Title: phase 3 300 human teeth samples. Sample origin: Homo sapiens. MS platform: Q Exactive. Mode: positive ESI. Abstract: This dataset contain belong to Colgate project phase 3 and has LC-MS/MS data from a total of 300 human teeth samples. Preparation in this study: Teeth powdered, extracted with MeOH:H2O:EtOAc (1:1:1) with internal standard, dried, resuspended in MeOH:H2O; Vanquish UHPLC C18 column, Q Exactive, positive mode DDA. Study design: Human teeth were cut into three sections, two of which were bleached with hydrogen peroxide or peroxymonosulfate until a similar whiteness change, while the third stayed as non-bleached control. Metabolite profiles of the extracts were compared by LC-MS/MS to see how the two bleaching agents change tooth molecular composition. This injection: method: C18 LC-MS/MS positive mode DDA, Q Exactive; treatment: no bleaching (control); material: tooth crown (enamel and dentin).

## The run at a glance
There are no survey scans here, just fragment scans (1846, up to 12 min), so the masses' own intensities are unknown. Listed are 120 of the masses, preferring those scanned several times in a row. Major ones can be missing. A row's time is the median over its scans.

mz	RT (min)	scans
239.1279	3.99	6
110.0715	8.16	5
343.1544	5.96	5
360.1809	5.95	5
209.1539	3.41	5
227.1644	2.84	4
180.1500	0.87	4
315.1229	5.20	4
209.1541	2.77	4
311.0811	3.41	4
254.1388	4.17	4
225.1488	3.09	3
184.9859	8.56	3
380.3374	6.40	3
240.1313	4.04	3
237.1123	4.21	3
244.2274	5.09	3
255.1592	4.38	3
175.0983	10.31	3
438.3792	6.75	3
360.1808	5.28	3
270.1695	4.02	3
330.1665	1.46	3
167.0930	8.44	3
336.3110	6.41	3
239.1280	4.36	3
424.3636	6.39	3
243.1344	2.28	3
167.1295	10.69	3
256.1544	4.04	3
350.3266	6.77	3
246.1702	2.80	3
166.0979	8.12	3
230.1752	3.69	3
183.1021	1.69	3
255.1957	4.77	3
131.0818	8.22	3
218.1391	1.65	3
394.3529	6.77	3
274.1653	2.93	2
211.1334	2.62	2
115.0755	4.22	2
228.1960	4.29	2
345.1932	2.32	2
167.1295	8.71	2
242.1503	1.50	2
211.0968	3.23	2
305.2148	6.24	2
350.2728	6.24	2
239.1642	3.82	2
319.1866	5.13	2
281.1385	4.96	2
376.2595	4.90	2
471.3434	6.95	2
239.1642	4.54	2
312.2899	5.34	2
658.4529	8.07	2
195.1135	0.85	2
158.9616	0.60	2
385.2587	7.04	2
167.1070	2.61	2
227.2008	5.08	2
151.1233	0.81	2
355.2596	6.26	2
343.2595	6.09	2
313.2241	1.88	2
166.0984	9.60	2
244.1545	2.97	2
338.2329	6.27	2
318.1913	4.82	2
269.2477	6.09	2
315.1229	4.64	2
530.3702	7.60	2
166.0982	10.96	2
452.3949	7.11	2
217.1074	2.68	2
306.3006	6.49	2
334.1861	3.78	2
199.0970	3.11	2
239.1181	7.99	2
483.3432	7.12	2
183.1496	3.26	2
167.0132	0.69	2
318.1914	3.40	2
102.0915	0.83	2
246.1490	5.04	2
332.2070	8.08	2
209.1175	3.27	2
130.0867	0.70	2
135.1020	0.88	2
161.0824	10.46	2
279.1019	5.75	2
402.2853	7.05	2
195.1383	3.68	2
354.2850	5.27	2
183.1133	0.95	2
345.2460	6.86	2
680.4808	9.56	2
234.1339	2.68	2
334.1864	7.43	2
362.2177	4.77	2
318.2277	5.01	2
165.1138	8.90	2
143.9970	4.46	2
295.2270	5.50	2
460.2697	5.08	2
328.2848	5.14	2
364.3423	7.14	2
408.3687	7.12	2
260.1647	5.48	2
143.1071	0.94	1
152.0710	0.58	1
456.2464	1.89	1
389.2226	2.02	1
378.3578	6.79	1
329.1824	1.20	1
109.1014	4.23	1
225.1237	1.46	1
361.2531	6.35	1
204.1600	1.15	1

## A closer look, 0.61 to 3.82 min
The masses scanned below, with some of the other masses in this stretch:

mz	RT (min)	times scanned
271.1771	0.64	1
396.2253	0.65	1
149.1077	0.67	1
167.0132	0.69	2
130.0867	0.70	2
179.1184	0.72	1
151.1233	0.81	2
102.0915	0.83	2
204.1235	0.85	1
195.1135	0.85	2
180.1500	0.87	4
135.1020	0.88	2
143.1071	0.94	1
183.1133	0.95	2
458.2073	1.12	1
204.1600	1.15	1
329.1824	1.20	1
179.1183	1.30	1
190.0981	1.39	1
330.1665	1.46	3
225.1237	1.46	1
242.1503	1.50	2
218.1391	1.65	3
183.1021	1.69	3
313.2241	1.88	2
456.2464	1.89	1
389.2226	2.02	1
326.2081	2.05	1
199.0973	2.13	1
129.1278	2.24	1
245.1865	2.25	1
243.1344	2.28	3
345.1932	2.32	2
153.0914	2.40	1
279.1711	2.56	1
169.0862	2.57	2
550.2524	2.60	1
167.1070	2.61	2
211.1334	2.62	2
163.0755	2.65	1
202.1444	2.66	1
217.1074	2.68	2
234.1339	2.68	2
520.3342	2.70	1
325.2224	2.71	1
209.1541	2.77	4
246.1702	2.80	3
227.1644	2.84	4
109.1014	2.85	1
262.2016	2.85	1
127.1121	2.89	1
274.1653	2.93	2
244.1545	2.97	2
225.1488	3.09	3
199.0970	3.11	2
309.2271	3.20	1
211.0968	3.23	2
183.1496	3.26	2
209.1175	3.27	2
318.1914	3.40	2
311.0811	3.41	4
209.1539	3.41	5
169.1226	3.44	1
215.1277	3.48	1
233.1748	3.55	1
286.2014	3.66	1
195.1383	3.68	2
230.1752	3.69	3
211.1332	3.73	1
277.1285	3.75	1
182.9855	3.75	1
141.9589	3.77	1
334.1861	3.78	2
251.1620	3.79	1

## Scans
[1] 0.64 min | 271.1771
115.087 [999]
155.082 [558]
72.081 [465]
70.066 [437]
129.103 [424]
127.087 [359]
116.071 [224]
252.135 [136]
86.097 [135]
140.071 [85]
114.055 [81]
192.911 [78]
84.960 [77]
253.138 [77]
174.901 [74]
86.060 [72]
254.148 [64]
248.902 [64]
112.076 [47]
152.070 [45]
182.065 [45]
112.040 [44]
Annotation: Likely formula C12H22N4O3 ([M+H]+, ion C12H23N4O3+).
Candidates for C12H22N4O3 [M+H]+, with the chance of each: CC(C)C(NC(=O)CN)C(=O)N1CCCC1C(N)=O (in silico), p=0.13; CC(C)C(N)C(=O)NCC(=O)N1CCCC1C(N)=O (in silico), p=0.03; other, p=0.84
Fragment ions: 70.066 C4H8N+; 72.081 C4H10N+; 86.060 C4H8NO+; 86.097 C5H12N+; 112.040 C5H6NO2+; 112.076 C6H10NO+; 114.055 C5H8NO2+; 115.087 C5H11N2O+; 116.071 C5H10NO2+; 127.087 C6H11N2O+; 129.103 C6H13N2O+; 140.071 C7H10NO2+; 152.070 C8H10NO2+; 155.082 C7H11N2O2+

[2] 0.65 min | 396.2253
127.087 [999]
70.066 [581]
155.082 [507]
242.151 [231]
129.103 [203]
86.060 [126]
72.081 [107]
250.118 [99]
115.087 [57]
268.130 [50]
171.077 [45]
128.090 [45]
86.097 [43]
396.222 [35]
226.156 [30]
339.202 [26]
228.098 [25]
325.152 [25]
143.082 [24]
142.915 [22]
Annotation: Likely formula C18H29N5O5 ([M+H]+, ion C18H30N5O5+). Class: Carboxylic acids and derivatives.
Candidates for C18H29N5O5 [M+H]+, with the chance of each: NCC(=O)N1CCCC1C(=O)N1CC(O)CC1C(=O)NCC(=O)N1CCCC1 (in silico), p=0.15; other, p=0.85
Fragment ions: 70.066 C4H8N+; 72.081 C4H10N+; 86.060 C4H8NO+; 86.097 C5H12N+; 115.087 C5H11N2O+; 127.087 C6H11N2O+; 129.103 C6H13N2O+; 155.082 C7H11N2O2+; 171.077 C7H11N2O3+; 242.151 C11H20N3O3+; 250.118 C12H16N3O3+; 268.130 C12H18N3O4+; 396.222 C18H30N5O5+ (precursor)

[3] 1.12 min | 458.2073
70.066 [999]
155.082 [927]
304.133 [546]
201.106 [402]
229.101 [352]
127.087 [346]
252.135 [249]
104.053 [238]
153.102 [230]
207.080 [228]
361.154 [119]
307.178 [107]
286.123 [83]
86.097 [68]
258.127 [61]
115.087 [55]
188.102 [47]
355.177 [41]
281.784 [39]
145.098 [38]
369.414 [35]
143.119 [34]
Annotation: Likely formula C19H31N5O6S ([M+H]+, ion C19H32N5O6S+). Class: Polypeptides.
Candidates for C19H31N5O6S [M+H]+, with the chance of each: CSCCC(NC(=O)C1CCCN1C(=O)CNC(=O)C1CCCN1)C(=O)NCC(=O)O (in silico), p=0.09; CSCCC(NC(=O)C1CCCN1C(=O)C1CCCN1C(=O)CN)C(=O)NCC(=O)O (in silico), p=0.04; other, p=0.87
Fragment ions: 70.066 C4H8N+; 86.097 C5H12N+; 104.053 C4H10NS+; 115.087 C5H11N2O+; 127.087 C6H11N2O+; 153.102 C8H13N2O+; 155.082 C7H11N2O2+; 201.106 C9H17N2OS+; 252.135 C12H18N3O3+; 258.127 C11H20N3O2S+; 286.123 C12H20N3O3S+; 304.133 C12H22N3O4S+; 307.178 C15H23N4O3+; 355.177 C19H23N4O3+; 361.154 C14H25N4O5S+ (C5H7NO lost)

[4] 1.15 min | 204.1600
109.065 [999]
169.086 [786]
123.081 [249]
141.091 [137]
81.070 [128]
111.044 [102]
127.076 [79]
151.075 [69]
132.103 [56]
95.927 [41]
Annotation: Composition C10H22NO3+; not identified further.
Fragment ions: 81.070 C6H9+; 109.065 C7H9O+; 111.044 C6H7O2+; 123.081 C8H11O+; 127.076 C7H11O2+; 141.091 C8H13O2+

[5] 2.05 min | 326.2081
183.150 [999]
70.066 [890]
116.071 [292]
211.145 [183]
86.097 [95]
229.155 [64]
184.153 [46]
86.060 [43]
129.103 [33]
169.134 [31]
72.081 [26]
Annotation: Tentatively Pro-Ile-Pro, CCC(C)C(NC(=O)C1CCCN1)C(=O)N1CCCC1C(=O)O or a related isomer (C16H27N3O4, [M+H]+).
Candidates for C16H27N3O4 [M+H]+, with the chance of each: Pro-Ile-Pro, CCC(C)C(NC(=O)C1CCCN1)C(=O)N1CCCC1C(=O)O, p=0.39; Pro-Leu-Pro, CC(C)CC(NC(=O)C1CCCN1)C(=O)N1CCCC1C(=O)O, p=0.07; Ile-Pro-Pro, CCC(C)C(N)C(=O)N1CCCC1C(=O)N1CCCC1C(=O)O, p=0.04; other, p=0.50
Fragment ions: 70.066 C4H8N+; 86.060 C4H8NO+; 86.097 C5H12N+; 116.071 C5H10NO2+; 183.150 C10H19N2O+; 211.145 C11H19N2O2+; 229.155 C11H21N2O3+ (C5H7NO lost)

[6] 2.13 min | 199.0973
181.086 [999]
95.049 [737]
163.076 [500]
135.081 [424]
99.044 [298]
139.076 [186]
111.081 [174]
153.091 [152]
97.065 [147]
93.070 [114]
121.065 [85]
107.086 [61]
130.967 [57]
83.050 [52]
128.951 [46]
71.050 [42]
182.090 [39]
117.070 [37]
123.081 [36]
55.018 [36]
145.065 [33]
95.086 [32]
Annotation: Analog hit: Quinic acid | O=C(O)C1(O)CC(O)C(O)C(O)C1 | [M+H-2H2O]+ | delta +42.0470 | +C3H6. Ion formula C10H15O4+. Treat the relationship as a lead only.
Fragment ions: 83.050 C5H7O+; 95.049 C6H7O+; 135.081 C9H11O+ (CH2O2 + H2O lost); 139.076 C8H11O2+ (C2H4O2 lost); 153.091 C9H13O2+ (CH2O2 lost); 163.076 C10H11O2+ (2 H2O lost); 181.086 C10H13O3+ (H2O lost)

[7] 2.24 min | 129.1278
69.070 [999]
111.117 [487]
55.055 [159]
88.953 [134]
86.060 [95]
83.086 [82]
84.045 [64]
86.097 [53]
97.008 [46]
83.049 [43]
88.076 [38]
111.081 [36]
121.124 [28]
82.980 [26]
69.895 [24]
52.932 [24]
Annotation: Neutral losses: H2O to 111.117. Candidate ion formulas, none certain: C8H17O+ 0.93. If right, neutral C8H16O, [M+H]+. Under C8H17O+: fragment formulas: 111.117 C8H15+, 83.086 C6H11+, 69.070 C5H9+, 55.055 C4H7+. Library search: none.

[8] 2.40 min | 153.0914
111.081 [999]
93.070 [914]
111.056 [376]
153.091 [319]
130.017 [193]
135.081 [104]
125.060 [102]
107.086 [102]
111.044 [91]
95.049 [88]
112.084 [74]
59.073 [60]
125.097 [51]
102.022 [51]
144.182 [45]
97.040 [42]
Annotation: Composition C9H13O2+; not identified further.
Fragment ions: 93.070 C7H9+ (C2H4O2 lost); 95.049 C6H7O+ (C3H6O lost); 107.086 C8H11+ (CH2O2 lost); 111.044 C6H7O2+ (C3H6 lost); 111.081 C7H11O+ (C2H2O lost); 125.060 C7H9O2+ (C2H4 lost); 125.097 C8H13O+ (CO lost); 135.081 C9H11O+ (H2O lost); 153.091 C9H13O2+ (precursor)

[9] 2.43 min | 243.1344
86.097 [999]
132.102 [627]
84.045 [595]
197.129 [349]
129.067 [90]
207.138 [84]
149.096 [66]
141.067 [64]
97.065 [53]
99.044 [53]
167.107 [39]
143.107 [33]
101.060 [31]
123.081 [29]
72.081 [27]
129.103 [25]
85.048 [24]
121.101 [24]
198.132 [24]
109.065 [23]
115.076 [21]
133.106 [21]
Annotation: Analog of Pyroglutamylvaline (CC(C)C(NC(=O)C1CCC(=O)N1)C(=O)O); mass difference +14.0157, +CH2. That gives C11H18N2O4 ([M+H]+). The link is tentative.
Fragment ions: 72.081 C4H10N+; 84.045 C4H6NO+; 86.097 C5H12N+; 129.067 C5H9N2O2+; 132.102 C6H14NO2+; 197.129 C10H17N2O2+ (CH2O2 lost)

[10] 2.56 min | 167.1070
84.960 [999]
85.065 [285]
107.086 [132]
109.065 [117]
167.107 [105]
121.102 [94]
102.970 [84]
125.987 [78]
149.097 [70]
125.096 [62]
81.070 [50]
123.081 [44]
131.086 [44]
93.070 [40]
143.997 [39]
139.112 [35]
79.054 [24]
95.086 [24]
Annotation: Likely formula C10H14O2 ([M+H]+, ion C10H15O2+). Some main peaks are unassigned, so the spectrum may be mixed.

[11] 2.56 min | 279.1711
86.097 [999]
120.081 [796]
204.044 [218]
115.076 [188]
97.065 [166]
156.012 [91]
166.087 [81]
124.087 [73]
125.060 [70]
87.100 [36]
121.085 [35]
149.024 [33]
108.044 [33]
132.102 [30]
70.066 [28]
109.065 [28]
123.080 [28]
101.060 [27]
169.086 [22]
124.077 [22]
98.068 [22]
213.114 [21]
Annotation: Likely formula C15H22N2O3 ([M+H]+, ion C15H23N2O3+). Class: Carboxylic acids and derivatives.
Fragment ions: 86.097 C5H12N+; 97.065 C6H9O+; 115.076 C6H11O2+; 120.081 C8H10N+; 125.060 C7H9O2+; 166.087 C9H12NO2+

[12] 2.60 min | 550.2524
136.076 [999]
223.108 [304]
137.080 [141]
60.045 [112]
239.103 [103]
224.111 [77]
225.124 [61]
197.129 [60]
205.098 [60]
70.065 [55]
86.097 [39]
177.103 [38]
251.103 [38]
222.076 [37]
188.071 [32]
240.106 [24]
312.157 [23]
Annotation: Composition C25H36N5O9+; not identified further.
Fragment ions: 60.045 C2H6NO+; 70.065 C4H8N+; 136.076 C8H10NO+; 197.129 C10H17N2O2+; 205.098 C11H13N2O2+; 223.108 C11H15N2O3+; 225.124 C11H17N2O3+; 239.103 C11H15N2O4+

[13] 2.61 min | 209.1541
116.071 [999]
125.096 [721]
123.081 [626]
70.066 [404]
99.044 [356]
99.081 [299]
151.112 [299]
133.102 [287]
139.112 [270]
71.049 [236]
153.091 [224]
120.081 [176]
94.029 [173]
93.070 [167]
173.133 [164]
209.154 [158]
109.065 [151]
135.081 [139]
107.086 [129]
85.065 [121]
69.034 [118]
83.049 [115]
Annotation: Neutral losses: 2 H2O to 173.133, C4H8 to 153.091. Small ions: 133.102 C10H13+, 125.096 C8H13O+, 107.086 C8H11+, 99.081 C6H11O+, 93.070 C7H9+, 85.065 C5H9O+, 83.049 C5H7O+, 71.049 C4H7O+, 69.034 C4H5O+. No confident formula. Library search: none.

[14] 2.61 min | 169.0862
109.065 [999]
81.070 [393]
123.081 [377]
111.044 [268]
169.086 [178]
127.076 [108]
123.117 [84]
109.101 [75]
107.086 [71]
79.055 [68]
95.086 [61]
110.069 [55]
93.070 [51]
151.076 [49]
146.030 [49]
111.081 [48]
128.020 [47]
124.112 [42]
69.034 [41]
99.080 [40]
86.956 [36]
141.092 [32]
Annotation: Likely formula C9H12O3 ([M+H]+, ion C9H13O3+).
Candidates for C9H12O3 [M+H]+, with the chance of each: 3,5-dimethyl-5-(2-oxopropyl)furan-2-one, CC(=O)CC1(C)C=C(C)C(=O)O1, p=0.10; 3-methyl-2-(3-oxobutyl)-2H-furan-5-one, CC(=O)CCC1OC(=O)C=C1C, p=0.08; CC(=O)CC1(C)OC(C)=CC1=O (in silico), p=0.04; other, p=0.78
Fragment ions: 69.034 C4H5O+; 79.055 C6H7+ (C3H6O3 lost); 81.070 C6H9+ (C3H4O3 lost); 93.070 C7H9+ (C2H4O3 lost); 95.086 C7H11+ (C2H2O3 lost); 99.080 C6H11O+ (C3H2O2 lost); 107.086 C8H11+ (CH2O3 lost); 109.065 C7H9O+ (C2H4O2 lost); 111.044 C6H7O2+ (C3H6O lost); 111.081 C7H11O+ (C2H2O2 lost); 123.081 C8H11O+ (CH2O2 lost); 127.076 C7H11O2+ (C2H2O lost); 151.076 C9H11O2+ (H2O lost); 169.086 C9H13O3+ (precursor)

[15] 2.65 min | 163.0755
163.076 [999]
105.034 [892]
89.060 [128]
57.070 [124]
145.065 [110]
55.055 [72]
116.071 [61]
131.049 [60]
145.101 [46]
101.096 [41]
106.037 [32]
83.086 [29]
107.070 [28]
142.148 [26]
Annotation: Composition C10H11O2+; not identified further.
Fragment ions: 55.055 C4H7+; 105.034 C7H5O+ (C3H6O lost); 131.049 C9H7O+ (CH4O lost); 145.065 C10H9O+ (H2O lost); 163.076 C10H11O2+ (precursor)

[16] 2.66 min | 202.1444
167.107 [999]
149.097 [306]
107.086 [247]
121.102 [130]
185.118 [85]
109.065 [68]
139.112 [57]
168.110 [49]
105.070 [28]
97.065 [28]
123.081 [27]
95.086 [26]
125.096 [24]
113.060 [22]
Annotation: Level 3: related to the [M+NH4]+ ion of gamma-Decalactone, CCCCCCC1CCC(=O)O1, with +O -H2 (+13.9793 Da). So [M+NH4]+ of C10H16O3. The link is tentative.
Fragment ions: 95.086 C7H11+; 97.065 C6H9O+; 107.086 C8H11+; 109.065 C7H9O+; 123.081 C8H11O+; 125.096 C8H13O+ (C2H7NO2 lost); 149.097 C10H13O+ (2 H2O + NH3 lost); 167.107 C10H15O2+ (H2O + NH3 lost); 185.118 C10H17O3+ (NH3 lost)

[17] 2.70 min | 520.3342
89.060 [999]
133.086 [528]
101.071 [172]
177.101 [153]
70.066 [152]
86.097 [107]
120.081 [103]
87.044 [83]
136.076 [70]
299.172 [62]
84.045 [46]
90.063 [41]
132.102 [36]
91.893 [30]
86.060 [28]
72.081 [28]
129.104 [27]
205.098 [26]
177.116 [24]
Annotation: [M+NH4]+ of C22H46O12: undecaethylene glycol, OCCOCCOCCOCCOCCOCCOCCOCCOCCOCCOCCO. Class: Organooxygen compounds.
Candidates for C22H46O12 [M+NH4]+, with the chance of each: undecaethylene glycol, OCCOCCOCCOCCOCCOCCOCCOCCOCCOCCOCCO, p=0.91; other, p=0.09
Fragment ions: 87.044 C4H7O2+; 89.060 C4H9O2+ from *CCOCCO; 133.086 C6H13O3+ from *CCOCCOCCO; 299.172 C12H27O8+

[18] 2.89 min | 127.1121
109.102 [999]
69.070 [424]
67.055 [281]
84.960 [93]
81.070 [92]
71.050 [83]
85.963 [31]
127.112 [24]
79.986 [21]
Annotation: Composition C8H15O+; not identified further.
Fragment ions: 67.055 C5H7+ (C3H8O lost); 69.070 C5H9+ (C3H6O lost); 71.050 C4H7O+ (C4H8 lost); 81.070 C6H9+ (C2H6O lost); 109.102 C8H13+ (H2O lost); 127.112 C8H15O+ (precursor)

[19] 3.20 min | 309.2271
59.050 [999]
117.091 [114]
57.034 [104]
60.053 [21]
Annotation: Likely formula C15H32O6 ([M+H]+, ion C15H33O6+).
Candidates for C15H32O6 [M+H]+, with the chance of each: PPG (5), CC(O)COC(C)COC(C)COC(C)COC(C)CO, p=0.28; CC(O)COCC(C)OC(C)COCC(C)OC(C)CO, p=0.08; CC(O)COC(C)COCC(C)OCC(C)OCC(C)O, p=0.04; OCCCOCCCOCCCOCCCOCCCO, p=0.03; other, p=0.57
Fragment ions: 57.034 C3H5O+; 59.050 C3H7O+; 117.091 C6H13O2+

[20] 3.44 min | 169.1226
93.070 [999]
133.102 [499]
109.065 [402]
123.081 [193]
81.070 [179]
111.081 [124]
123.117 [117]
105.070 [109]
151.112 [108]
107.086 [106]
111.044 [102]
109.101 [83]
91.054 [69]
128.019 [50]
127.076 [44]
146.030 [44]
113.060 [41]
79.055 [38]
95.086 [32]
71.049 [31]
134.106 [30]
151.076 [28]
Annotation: Composition C10H17O2+; not identified further.
Fragment ions: 81.070 C6H9+ (C4H8O2 lost); 91.054 C7H7+; 93.070 C7H9+ (C3H8O2 lost); 105.070 C8H9+; 107.086 C8H11+ (C2H6O2 lost); 109.065 C7H9O+ (C3H8O lost); 109.101 C8H13+ (C2H4O2 lost); 111.044 C6H7O2+ (C4H10 lost); 111.081 C7H11O+ (C3H6O lost); 113.060 C6H9O2+ (C4H8 lost); 123.081 C8H11O+ (C2H6O lost); 123.117 C9H15+ (CH2O2 lost); 127.076 C7H11O2+ (C3H6 lost); 133.102 C10H13+ (2 H2O lost); 151.112 C10H15O+ (H2O lost)

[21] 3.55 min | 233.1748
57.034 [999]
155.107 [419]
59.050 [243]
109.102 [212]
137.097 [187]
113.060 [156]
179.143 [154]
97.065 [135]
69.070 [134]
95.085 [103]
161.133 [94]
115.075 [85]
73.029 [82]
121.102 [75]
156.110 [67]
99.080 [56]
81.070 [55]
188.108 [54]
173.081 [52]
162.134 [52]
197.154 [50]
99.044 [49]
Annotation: Best ion formula, uncertain: C12H25O4+.
Fragment ions: 57.034 C3H5O+; 59.050 C3H7O+; 69.070 C5H9+; 73.029 C3H5O2+; 81.070 C6H9+; 95.085 C7H11+; 97.065 C6H9O+; 99.044 C5H7O2+; 99.080 C6H11O+; 109.102 C8H13+; 113.060 C6H9O2+; 115.075 C6H11O2+; 121.102 C9H13+; 137.097 C9H13O+; 155.107 C9H15O2+; 161.133 C12H17+; 179.143 C12H19O+ (3 H2O lost); 197.154 C12H21O2+ (2 H2O lost)

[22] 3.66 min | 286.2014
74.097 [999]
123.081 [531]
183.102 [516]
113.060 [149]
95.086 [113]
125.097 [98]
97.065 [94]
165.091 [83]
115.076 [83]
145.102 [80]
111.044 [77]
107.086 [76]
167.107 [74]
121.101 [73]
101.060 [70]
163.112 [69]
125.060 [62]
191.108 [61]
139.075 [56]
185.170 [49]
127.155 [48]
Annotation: Best ion formula, uncertain: C15H28NO4+.
Fragment ions: 74.097 C4H12N+; 95.086 C7H11+; 97.065 C6H9O+; 101.060 C5H9O2+; 107.086 C8H11+; 111.044 C6H7O2+; 113.060 C6H9O2+; 115.076 C6H11O2+; 121.101 C9H13+; 123.081 C8H11O+; 125.060 C7H9O2+; 125.097 C8H13O+; 139.075 C8H11O2+; 145.102 C11H13+; 167.107 C10H15O2+; 183.102 C10H15O3+; 191.108 C12H15O2+

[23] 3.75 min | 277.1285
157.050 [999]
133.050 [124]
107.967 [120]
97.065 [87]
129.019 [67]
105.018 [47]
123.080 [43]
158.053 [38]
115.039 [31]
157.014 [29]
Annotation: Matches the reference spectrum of Triethyl citrate. Formula C12H20O7, ion [M+H]+, structure CCOC(=O)CC(O)(CC(=O)OCC)C(=O)OCC. (Organic acids and derivatives > Carboxylic acids and derivatives).
Fragment ions: 105.018 C3H5O4+; 115.039 C5H7O3+; 129.019 C5H5O4+; 133.050 C5H9O4+; 157.050 C7H9O4+

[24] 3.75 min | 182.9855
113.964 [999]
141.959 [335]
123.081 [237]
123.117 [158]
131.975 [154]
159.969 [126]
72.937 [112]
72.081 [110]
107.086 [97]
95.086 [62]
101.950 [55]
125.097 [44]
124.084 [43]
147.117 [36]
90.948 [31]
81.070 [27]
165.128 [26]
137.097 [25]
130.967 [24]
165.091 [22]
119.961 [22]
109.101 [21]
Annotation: Reads as iron adduct ion (FeC5H7N2O2+).

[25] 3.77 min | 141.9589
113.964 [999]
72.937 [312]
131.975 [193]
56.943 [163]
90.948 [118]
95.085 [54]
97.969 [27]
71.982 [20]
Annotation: Reads as inorganic or metal-containing ion.

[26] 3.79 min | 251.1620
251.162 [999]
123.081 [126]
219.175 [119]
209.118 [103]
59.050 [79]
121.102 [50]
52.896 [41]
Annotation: Best ion formula, uncertain: C13H24NaO3+. This scan alone may not settle the call.

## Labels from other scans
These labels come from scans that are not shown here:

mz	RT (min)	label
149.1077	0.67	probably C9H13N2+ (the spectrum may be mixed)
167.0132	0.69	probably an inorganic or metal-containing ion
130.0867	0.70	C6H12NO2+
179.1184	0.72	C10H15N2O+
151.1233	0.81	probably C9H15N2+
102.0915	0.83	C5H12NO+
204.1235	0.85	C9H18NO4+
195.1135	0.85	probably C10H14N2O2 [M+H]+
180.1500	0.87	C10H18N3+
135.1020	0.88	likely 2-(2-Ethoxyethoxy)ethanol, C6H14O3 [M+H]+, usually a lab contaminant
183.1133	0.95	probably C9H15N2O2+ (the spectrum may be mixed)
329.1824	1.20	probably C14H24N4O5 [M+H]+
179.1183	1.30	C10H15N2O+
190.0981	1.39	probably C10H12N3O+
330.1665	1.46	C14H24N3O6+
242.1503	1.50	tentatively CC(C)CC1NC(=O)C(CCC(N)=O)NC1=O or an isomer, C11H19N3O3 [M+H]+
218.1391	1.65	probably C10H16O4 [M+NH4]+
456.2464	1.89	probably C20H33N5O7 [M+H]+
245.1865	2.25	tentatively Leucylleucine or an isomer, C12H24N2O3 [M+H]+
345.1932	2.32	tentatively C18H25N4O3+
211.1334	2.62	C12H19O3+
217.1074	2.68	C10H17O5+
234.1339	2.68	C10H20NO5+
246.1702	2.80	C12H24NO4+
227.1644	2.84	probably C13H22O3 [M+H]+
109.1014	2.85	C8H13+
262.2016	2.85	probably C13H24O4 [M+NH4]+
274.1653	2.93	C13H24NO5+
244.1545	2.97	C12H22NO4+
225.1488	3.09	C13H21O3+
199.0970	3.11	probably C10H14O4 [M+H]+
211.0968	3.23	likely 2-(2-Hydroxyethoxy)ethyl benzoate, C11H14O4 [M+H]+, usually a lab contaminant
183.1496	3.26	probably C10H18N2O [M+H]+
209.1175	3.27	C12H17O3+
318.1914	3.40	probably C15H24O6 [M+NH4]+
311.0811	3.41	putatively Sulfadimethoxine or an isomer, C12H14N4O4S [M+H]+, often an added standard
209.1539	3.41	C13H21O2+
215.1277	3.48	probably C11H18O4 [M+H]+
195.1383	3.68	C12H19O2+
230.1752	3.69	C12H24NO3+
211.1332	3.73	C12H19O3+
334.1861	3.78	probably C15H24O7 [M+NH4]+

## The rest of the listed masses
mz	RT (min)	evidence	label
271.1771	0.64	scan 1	probably C12H22N4O3 [M+H]+
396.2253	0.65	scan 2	probably C18H29N5O5 [M+H]+
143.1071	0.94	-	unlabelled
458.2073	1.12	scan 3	probably C19H31N5O6S [M+H]+
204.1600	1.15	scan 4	C10H22NO3+
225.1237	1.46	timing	probably [M+H-NH3]+ of the molecule that gives 242.1503 (tentatively CC(C)CC1NC(=O)C(CCC(N)=O)NC1=O or an isomer)
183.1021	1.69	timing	probably [M+H-H2O]+ of the molecule that gives 218.1391 (C10H16O4)
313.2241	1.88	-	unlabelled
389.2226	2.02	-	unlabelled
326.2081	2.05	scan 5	tentatively Pro-Ile-Pro or an isomer, C16H27N3O4 [M+H]+
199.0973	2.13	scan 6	C10H15O4+
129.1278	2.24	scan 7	unlabelled
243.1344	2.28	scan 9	probably C11H18N2O4 [M+H]+
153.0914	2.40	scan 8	C9H13O2+
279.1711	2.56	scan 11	probably C15H22N2O3 [M+H]+
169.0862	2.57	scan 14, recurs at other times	probably C9H12O3 [M+H]+ (perhaps background, or a peak's tail)
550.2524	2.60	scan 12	C25H36N5O9+
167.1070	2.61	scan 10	probably C10H14O2 [M+H]+ (the spectrum may be mixed)
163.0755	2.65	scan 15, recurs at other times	C10H11O2+ (perhaps background, or a peak's tail)
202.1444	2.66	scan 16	probably C10H16O3 [M+NH4]+
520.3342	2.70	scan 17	undecaethylene glycol, C22H46O12 [M+NH4]+, usually a lab contaminant
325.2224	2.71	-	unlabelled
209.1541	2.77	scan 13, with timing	probably [M+H-H2O]+ of the molecule that gives 227.1644 (C13H22O3)
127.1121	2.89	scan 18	C8H15O+
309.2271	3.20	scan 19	probably C15H32O6 [M+H]+
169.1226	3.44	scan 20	C10H17O2+
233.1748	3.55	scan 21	tentatively C12H25O4+
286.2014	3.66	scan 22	tentatively C15H28NO4+
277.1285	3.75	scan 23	putatively Triethyl citrate, C12H20O7 [M+H]+, usually a lab contaminant
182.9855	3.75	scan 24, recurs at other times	probably an iron adduct ion (perhaps background, or a peak's tail)
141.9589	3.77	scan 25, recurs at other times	probably an inorganic or metal-containing ion (perhaps background, or a peak's tail)
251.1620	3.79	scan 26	tentatively C13H24NaO3+

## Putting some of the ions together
- At 1.50 min, 2 masses probably come from one molecule, tentatively CC(C)CC1NC(=O)C(CCC(N)=O)NC1=O or an isomer (C11H19N3O3): 242.1503 [M+H]+ and 225.1237 [M+H-NH3]+.
- At 1.65 min, 2 masses probably come from one molecule, C10H16O4: 218.1391 [M+NH4]+ and 183.1021 [M+H-H2O]+.
- At 2.84 min, 2 masses probably come from one molecule, C13H22O3: 227.1644 [M+H]+ and 209.1541 [M+H-H2O]+.